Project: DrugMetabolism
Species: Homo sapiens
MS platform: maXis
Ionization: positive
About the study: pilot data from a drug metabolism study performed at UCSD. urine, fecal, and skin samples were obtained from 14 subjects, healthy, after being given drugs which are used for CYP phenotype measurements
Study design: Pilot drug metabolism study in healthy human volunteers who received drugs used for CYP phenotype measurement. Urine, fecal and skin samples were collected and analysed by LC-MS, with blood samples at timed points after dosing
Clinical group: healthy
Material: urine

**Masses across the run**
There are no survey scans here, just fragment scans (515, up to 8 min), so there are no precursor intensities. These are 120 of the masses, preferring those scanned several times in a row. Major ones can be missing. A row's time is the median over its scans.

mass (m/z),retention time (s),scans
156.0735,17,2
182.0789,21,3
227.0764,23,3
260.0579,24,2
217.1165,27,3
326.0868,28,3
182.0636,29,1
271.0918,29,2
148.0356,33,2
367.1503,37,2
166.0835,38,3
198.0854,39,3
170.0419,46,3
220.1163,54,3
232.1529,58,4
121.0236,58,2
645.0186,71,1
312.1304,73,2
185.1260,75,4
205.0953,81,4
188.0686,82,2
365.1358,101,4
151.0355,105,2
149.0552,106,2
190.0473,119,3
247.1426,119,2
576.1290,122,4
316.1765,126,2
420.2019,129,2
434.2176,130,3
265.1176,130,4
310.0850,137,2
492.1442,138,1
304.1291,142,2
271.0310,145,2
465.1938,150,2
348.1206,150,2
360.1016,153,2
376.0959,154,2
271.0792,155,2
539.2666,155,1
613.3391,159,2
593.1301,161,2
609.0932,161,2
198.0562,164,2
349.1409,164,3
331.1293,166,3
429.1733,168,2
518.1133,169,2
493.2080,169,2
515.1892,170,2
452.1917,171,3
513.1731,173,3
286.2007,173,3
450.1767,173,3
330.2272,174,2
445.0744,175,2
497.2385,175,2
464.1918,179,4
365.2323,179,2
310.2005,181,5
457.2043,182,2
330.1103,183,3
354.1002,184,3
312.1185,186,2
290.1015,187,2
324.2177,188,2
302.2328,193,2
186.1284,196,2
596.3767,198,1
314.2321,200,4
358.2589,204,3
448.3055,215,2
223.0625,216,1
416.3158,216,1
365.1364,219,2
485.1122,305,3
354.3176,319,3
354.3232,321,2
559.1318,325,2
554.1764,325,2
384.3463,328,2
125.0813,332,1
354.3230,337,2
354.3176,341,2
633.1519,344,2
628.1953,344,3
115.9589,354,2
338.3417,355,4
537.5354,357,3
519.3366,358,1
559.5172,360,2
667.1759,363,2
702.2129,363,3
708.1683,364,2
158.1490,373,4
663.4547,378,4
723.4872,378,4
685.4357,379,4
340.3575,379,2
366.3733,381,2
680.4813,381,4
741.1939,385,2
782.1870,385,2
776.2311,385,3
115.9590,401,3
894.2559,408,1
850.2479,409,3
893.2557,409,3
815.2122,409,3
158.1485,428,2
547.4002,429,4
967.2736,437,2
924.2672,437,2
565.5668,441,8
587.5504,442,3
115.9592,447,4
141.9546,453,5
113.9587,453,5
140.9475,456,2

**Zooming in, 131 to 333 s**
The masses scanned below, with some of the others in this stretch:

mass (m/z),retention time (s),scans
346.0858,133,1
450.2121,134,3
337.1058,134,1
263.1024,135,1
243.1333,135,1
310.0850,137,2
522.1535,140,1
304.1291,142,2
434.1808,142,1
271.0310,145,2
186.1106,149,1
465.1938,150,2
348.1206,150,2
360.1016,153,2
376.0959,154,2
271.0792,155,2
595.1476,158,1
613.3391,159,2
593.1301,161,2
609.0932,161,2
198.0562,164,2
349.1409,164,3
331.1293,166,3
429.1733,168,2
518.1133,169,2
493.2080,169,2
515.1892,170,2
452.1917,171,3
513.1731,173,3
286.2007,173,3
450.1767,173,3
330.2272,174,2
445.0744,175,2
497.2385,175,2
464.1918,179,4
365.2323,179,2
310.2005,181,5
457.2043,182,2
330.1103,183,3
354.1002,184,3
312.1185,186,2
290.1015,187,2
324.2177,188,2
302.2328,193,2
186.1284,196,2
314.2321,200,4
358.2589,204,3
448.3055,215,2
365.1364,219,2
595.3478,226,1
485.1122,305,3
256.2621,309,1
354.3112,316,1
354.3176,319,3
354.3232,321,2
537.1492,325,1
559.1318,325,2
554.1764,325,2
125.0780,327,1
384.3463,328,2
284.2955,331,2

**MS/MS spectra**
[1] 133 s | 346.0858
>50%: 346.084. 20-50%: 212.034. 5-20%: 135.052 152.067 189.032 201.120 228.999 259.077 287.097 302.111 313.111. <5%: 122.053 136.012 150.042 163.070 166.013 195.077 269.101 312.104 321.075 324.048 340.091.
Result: Likely formula C16H15N3O4S ([M+H]+, ion C16H16N3O4S+). This scan alone may not settle the call. Confidence 0.92.
Peak assignments: 346.084 precursor; 302.111 C15H16N3O4+; 259.077 C15H15O2S+; 195.077 C9H11N2O3+; 166.013 C7H4NO4+
Chance of each structure for C16H15N3O4S [M+H]+: COc1c(C(=O)O)cnc(CSc2nc3ccc(O)cc3[nH]2)c1C (in silico) (0.17); other (0.83)

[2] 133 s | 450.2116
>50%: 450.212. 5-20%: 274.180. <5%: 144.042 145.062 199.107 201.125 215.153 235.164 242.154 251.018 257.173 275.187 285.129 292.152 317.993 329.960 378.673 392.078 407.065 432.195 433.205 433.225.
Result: Likely formula C23H31NO8 ([M+H]+, ion C23H32NO8+). Confidence 0.78.
Peak assignments: 450.212 precursor; 292.152 C16H22NO4+; 274.180 C17H24NO2+; 257.173 C14H25O4+; 201.125 C14H17O+
Chance of each structure for C23H31NO8 [M+H]+: C[N+]1([O-])CCC23CCCCC2C1Cc1ccc(OC2OC(C(=O)O)C(O)C(O)C2O)cc13 (in silico) (0.11); CN1CCC23CCCCC2C1C(O)c1ccc(OC2OC(C(=O)O)C(O)C(O)C2O)cc13 (0.11); other (0.78)

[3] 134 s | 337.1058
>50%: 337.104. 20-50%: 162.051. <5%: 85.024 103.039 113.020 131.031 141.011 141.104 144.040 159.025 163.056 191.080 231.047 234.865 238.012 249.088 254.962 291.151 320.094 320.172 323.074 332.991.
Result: [M+Na]+ of C18H18O5, probably Diethylene glycol dibenzoate, O=C(OCCOCCOC(=O)c1ccccc1)c1ccccc1. Another ion of the same compound would help confirm this. Confidence 0.88.
Peak assignments: 337.104 precursor; 159.025 C4H8NaO5+; 113.020 C3H6NaO3+; 103.039 C4H7O3+

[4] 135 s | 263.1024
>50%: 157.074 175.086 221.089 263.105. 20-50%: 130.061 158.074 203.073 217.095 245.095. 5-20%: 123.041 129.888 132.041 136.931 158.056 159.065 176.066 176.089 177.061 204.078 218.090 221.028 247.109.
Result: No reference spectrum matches. Formula candidates: C13H15N2O4+ 0.93. Top candidate: [M+H]+ of C13H14N2O4. Under C13H15N2O4+: peaks explained: 221.089 C11H13N2O3+, 217.095 C12H13N2O2+, 175.086 C10H11N2O+, 159.065 C7H11O4+, 123.041 C2H7N2O4+. Neutral losses: C2H2O to 221.089, CH2O2 to 217.095.

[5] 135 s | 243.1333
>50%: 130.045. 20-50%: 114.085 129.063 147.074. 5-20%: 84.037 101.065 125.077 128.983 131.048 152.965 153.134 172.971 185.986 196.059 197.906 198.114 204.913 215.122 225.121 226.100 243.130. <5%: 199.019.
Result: Likely formula C11H18N2O4 ([M+H]+, ion C11H19N2O4+). Some main peaks are unassigned, so the spectrum may be mixed.

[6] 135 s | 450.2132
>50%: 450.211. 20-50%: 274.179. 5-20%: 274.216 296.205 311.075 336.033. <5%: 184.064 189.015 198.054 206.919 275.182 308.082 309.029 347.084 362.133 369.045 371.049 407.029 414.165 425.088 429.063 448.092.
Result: Tentative composition C23H32NO8+. This scan alone may not settle the call.

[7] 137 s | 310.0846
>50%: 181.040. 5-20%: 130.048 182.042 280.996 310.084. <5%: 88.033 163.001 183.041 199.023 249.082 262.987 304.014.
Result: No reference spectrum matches. Formula candidates: C13H16N3O4S+ 0.38. Neutral losses: C5H7NO3 to 181.040.

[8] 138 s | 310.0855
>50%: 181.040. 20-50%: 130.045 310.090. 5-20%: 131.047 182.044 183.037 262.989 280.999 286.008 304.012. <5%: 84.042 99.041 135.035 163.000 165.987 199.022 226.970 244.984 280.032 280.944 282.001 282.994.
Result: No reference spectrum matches. Formula candidates: C13H16N3O4S+ 0.33.

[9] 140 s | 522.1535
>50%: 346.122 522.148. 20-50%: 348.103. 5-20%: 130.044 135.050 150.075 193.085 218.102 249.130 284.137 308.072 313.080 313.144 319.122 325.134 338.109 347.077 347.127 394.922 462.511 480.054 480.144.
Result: Likely formula C23H27N3O9S ([M+H]+, ion C23H28N3O9S+). This scan alone may not settle the call. Confidence 0.72.
Peak assignments: 522.148 precursor; 480.144 C21H26N3O8S+; 284.137 C16H18N3O2+; 218.102 C9H16NO5+; 193.085 C11H13O3+; 150.075 C5H12NO4+

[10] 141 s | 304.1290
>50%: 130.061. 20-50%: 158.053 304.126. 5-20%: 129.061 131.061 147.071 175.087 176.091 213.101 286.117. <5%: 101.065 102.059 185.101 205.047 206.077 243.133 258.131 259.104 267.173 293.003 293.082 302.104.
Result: Tentatively indol-3-ylacetylglutamine, NC(=O)CCC(NC(=O)Cc1c[nH]c2ccccc12)C(=O)O (C15H17N3O4, [M+H]+). Confidence 0.63.
Peak assignments: 304.126 precursor; 286.117 C15H16N3O3+; 213.101 C13H13N2O+; 176.091 C7H14NO4+; 175.087 C10H11N2O+; 131.061 C8H7N2+; 130.061 C4H8N3O2+
Chance of each structure for C15H17N3O4 [M+H]+: indol-3-ylacetylglutamine, NC(=O)CCC(NC(=O)Cc1c[nH]c2ccccc12)C(=O)O (0.63); NC(=O)CCC(NC(=O)Cc1cc2ccccc2[nH]1)C(=O)O (0.05); other (0.32)

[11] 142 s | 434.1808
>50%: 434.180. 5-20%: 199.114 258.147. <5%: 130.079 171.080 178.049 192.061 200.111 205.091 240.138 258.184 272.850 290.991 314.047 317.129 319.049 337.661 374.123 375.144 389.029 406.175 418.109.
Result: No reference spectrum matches. No confident formula. Neutral losses: C6H8O6 to 258.147.

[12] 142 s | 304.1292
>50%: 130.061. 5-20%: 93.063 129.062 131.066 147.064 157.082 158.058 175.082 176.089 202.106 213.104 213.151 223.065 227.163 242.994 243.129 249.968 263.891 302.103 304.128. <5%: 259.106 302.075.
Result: Likely formula C15H17N3O4 ([M+H]+, ion C15H18N3O4+). This scan alone may not settle the call. Confidence 0.87.
Peak assignments: 304.128 precursor; 259.106 C14H15N2O3+; 213.104 C13H13N2O+; 158.058 C10H8NO+; 147.064 C6H11O4+; 130.061 C4H8N3O2+
Chance of each structure for C15H17N3O4 [M+H]+: indol-3-ylacetylglutamine, NC(=O)CCC(NC(=O)Cc1c[nH]c2ccccc12)C(=O)O (0.32); NC(=O)CCC(NC(=O)Cc1cc2ccccc2[nH]1)C(=O)O (0.04); other (0.64)

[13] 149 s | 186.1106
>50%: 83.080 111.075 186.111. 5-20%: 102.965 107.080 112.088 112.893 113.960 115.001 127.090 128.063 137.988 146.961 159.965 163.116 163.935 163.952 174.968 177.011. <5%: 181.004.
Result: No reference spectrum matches. No confident formula.

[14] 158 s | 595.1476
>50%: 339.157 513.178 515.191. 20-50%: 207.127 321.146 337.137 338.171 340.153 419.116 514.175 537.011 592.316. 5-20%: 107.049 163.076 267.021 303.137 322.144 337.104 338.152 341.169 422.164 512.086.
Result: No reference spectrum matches. No confident formula. Neutral losses: SO3 to 515.191, C6H8O6 to 419.116.

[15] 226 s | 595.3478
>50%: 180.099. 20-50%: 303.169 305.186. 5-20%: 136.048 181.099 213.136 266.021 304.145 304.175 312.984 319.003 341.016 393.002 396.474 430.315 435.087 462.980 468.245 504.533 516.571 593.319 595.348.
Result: Tentative composition C33H47N4O6+. Confidence 0.53. Likely class: Tetrapyrroles and derivatives.
Peak assignments: 595.348 precursor; 468.245 C26H34N3O5+; 304.145 C19H18N3O+; 303.169 C17H23N2O3+; 213.136 C14H17N2+; 181.099 C14H13+

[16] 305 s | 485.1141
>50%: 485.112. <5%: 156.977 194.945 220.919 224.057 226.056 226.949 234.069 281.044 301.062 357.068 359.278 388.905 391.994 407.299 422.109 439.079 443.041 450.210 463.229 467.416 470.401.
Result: Tentative composition C23H21F3N2NaO3S+. Another ion of the same compound would help confirm this.

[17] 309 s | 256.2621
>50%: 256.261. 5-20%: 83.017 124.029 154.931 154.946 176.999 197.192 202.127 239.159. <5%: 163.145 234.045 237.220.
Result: Tentative composition C16H34NO+. This scan alone may not settle the call.

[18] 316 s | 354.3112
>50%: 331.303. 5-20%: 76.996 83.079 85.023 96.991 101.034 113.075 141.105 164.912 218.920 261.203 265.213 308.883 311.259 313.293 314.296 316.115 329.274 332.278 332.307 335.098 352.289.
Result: Tentative composition C23H41NNa+. Another ion of the same compound would help confirm this. Some main peaks are unassigned, so the spectrum may be mixed.

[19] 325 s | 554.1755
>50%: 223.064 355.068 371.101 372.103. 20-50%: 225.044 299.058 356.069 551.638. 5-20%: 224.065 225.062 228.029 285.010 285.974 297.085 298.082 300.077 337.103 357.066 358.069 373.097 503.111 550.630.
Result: Reads as siloxane background ion. Confidence 0.95.

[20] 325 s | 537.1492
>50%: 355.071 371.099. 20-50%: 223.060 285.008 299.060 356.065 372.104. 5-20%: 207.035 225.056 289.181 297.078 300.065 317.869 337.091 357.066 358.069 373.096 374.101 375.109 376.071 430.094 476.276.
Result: Reads as siloxane background ion. Confidence 0.95.

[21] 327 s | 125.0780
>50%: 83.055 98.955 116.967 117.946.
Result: Reads as inorganic or metal-containing ion. This scan alone may not settle the call. Confidence 0.70.

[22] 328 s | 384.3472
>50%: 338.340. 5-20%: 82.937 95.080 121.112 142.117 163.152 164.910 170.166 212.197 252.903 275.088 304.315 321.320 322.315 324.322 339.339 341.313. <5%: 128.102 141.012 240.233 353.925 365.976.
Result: Tentative composition C23H46NO3+. Confidence 0.81.
Peak assignments: 338.340 C22H44NO+; 324.322 C21H42NO+; 240.233 C15H30NO+

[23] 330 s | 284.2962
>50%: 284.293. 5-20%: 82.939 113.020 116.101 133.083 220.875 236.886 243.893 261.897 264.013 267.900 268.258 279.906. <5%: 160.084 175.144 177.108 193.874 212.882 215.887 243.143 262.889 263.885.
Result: Tentative composition C18H38NO+. This scan alone may not settle the call.

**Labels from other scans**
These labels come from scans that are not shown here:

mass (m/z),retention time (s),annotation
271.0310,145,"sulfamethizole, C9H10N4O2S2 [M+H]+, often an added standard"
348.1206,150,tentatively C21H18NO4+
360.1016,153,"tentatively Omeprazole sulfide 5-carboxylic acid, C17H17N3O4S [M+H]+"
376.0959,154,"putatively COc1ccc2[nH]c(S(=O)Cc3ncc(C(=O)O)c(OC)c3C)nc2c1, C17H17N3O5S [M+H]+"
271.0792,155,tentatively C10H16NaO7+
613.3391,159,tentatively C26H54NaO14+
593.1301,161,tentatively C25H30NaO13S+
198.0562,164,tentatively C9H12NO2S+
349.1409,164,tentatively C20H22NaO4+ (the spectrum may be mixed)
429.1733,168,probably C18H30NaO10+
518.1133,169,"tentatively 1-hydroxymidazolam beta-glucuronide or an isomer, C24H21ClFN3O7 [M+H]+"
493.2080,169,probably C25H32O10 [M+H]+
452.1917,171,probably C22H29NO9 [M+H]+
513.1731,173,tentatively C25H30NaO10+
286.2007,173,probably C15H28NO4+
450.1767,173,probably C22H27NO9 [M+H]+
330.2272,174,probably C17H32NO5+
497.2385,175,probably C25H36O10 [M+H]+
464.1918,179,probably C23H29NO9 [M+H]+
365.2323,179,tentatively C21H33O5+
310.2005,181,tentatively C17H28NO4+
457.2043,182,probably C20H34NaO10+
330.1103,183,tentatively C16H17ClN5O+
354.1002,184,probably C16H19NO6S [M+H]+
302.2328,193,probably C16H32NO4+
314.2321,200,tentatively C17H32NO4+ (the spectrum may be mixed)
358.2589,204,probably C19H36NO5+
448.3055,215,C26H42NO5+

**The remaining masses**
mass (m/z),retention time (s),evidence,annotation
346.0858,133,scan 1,probably C16H15N3O4S [M+H]+
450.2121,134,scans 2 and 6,probably C23H31NO8 [M+H]+
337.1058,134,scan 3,"likely Diethylene glycol dibenzoate, C18H18O5 [M+Na]+, usually a lab contaminant"
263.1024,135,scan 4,unassigned
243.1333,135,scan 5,probably C11H18N2O4 [M+H]+ (the spectrum may be mixed)
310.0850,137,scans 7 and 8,unassigned
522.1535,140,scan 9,probably C23H27N3O9S [M+H]+
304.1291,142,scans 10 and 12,"tentatively indol-3-ylacetylglutamine, C15H17N3O4 [M+H]+"
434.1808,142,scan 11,unassigned
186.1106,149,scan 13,unassigned
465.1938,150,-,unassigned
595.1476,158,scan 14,unassigned
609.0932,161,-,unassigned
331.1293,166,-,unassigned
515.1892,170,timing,probably [M+Na]+ of the molecule that gives 493.2080 (C25H32O10)
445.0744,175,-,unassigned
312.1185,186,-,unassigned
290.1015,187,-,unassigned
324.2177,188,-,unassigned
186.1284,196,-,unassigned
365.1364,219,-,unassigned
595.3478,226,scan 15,tentatively C33H47N4O6+
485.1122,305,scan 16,tentatively C23H21F3N2NaO3S+
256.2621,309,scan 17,tentatively C16H34NO+
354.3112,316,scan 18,tentatively C23H41NNa+ (the spectrum may be mixed)
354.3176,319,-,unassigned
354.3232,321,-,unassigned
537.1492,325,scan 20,probably a siloxane background ion
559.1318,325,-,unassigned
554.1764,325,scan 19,probably a siloxane background ion
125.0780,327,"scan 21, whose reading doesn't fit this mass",unassigned
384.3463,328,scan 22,tentatively C23H46NO3+
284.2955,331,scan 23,tentatively C18H38NO+

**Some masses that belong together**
- At 169 s, 2 masses probably come from one molecule, C25H32O10: 493.2080 [M+H]+ and 515.1892 [M+Na]+.